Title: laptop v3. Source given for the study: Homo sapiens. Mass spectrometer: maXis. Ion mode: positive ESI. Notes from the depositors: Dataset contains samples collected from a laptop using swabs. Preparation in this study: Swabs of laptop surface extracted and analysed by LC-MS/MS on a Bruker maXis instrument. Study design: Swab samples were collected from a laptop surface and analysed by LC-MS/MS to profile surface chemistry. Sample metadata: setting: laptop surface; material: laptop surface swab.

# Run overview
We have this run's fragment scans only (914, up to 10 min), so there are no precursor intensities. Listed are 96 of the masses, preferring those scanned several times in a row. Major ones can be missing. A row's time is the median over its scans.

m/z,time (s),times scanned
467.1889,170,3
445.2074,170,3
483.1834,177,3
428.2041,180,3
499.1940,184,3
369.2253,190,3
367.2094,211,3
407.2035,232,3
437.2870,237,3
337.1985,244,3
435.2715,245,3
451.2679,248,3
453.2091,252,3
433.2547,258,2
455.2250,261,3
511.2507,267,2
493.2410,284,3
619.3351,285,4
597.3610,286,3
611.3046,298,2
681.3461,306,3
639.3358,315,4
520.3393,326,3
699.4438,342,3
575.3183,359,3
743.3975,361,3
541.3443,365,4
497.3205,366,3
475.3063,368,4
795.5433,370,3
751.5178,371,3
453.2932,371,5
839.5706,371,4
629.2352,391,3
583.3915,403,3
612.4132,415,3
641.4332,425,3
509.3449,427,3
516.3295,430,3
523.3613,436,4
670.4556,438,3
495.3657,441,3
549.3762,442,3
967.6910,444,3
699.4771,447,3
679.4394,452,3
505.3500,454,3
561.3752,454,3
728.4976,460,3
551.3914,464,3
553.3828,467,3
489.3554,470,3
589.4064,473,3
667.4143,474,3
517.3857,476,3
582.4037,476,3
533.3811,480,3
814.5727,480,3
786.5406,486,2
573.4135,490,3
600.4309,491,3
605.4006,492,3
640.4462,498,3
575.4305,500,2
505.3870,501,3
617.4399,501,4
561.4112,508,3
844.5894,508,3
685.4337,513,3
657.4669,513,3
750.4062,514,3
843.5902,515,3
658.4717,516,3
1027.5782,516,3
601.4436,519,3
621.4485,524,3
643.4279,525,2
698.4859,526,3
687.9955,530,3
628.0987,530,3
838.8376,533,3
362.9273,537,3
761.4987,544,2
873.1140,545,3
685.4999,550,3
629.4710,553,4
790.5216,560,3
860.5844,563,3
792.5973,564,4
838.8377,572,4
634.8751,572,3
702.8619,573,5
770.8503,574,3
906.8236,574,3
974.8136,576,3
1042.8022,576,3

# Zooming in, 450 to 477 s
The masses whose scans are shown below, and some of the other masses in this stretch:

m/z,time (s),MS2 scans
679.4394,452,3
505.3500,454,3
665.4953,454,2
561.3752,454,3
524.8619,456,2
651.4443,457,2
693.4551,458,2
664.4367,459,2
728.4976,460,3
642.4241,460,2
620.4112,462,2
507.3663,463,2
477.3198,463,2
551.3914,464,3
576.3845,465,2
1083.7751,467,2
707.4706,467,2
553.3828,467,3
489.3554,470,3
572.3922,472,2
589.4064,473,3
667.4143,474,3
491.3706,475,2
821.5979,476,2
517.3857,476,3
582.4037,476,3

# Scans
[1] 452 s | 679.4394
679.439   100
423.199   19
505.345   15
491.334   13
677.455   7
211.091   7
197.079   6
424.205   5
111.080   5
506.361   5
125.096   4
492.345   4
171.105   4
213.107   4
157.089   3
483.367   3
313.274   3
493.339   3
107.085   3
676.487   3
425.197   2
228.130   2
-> By mass alone: 125.096 C8H13O+, 107.085 C8H11+. Formula: undetermined. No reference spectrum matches.

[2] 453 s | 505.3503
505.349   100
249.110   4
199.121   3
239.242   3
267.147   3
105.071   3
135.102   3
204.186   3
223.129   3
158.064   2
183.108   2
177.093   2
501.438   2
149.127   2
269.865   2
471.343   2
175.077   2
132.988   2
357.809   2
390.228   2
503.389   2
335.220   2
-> Best ion formula, uncertain: C30H49O6+. This scan alone may not settle the call.

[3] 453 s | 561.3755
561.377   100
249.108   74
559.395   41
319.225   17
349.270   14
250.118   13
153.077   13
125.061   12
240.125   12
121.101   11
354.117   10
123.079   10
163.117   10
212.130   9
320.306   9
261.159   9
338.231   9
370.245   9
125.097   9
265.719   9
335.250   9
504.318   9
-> By mass alone: 125.097 C8H13O+, 121.101 C9H13+. Formula: undetermined. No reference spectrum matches.

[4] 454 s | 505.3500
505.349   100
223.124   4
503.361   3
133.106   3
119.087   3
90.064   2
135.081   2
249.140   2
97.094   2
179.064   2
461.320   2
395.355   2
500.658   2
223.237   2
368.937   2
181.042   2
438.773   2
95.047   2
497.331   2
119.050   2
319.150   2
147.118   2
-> Best ion formula, uncertain: C30H49O6+. This scan alone may not settle the call.

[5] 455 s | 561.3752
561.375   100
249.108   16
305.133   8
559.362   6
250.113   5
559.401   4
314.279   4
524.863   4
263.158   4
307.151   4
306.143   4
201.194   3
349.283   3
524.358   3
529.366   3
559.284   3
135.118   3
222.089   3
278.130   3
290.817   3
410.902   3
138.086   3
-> Best ion formula, uncertain: C31H54NaO7+.

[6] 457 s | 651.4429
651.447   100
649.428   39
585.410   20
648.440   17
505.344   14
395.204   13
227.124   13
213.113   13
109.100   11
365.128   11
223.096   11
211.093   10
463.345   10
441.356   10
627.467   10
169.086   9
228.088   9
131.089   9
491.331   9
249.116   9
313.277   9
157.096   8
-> Formula: undetermined. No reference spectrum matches.

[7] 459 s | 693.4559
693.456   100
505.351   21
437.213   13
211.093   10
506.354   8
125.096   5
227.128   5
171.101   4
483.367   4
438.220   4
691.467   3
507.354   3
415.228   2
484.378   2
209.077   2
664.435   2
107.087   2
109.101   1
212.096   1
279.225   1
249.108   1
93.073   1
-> Best ion formula, uncertain: C37H66NaO10+.
Annotated peaks: 693.456 C37H66NaO10+ precursor; 438.220 C21H35NaO8+•; 437.213 C21H34NaO8+; 415.228 C19H36NaO8+; 227.128 C12H19O4+; 211.093 C9H16NaO4+; 209.077 C9H14NaO4+; 171.101 C9H15O3+; 125.096 C8H13O+; 109.101 C8H13+

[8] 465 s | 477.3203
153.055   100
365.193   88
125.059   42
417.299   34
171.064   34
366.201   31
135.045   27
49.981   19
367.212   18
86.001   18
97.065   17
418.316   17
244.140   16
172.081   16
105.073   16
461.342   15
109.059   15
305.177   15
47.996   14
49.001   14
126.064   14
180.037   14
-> Best ion formula, uncertain: C28H45O6+.

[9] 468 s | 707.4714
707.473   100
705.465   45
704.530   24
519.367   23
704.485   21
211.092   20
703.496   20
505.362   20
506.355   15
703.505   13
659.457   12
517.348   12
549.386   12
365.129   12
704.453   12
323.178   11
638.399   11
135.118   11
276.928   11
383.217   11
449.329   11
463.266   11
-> By mass alone: 135.118 C10H15+. Formula: undetermined. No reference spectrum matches.

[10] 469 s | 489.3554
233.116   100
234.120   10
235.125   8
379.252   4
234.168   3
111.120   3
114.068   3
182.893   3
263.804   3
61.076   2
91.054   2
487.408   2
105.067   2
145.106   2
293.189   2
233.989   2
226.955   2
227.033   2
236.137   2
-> Best ion formula, uncertain: C30H49O5+. This scan alone may not settle the call.
Annotated peaks: 233.116 C14H17O3+

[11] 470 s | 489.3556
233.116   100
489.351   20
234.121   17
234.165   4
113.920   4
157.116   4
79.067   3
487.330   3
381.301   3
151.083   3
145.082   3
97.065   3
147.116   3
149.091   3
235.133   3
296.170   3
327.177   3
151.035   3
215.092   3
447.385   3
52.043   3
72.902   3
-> Best ion formula, uncertain: C30H49O5+. This scan alone may not settle the call.
Annotated peaks: 233.116 C14H17O3+

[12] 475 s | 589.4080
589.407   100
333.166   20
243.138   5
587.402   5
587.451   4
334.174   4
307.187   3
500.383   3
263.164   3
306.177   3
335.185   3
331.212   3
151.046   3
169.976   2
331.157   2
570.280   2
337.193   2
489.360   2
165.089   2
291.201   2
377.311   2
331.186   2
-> Best ion formula, uncertain: C35H57O7+. This scan alone may not settle the call.

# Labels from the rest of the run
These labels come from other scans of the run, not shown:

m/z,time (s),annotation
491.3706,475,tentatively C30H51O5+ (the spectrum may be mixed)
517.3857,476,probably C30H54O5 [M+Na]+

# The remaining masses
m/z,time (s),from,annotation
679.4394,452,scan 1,unassigned
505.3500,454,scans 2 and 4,tentatively C30H49O6+
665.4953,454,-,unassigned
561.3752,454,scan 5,tentatively C31H54NaO7+
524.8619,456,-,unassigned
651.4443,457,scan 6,unassigned
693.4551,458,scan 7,tentatively C37H66NaO10+
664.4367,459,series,"probably a PEG-type polymer or detergent, one of a series 44.026 Da apart in neutral mass"
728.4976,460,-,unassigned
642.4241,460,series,"probably a PEG-type polymer or detergent, one of a series 44.026 Da apart in neutral mass"
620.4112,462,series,"probably a PEG-type polymer or detergent, one of a series 44.026 Da apart in neutral mass"
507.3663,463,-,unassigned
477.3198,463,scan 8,tentatively C28H45O6+
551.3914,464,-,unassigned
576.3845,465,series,"probably a PEG-type polymer or detergent, one of a series 44.026 Da apart in neutral mass"
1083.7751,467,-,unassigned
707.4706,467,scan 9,unassigned
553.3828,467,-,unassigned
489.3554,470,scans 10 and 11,tentatively C30H49O5+
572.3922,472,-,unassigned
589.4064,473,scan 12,tentatively C35H57O7+
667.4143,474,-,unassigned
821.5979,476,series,"probably a PEG-type polymer or detergent, one of a series 44.026 Da apart in neutral mass"
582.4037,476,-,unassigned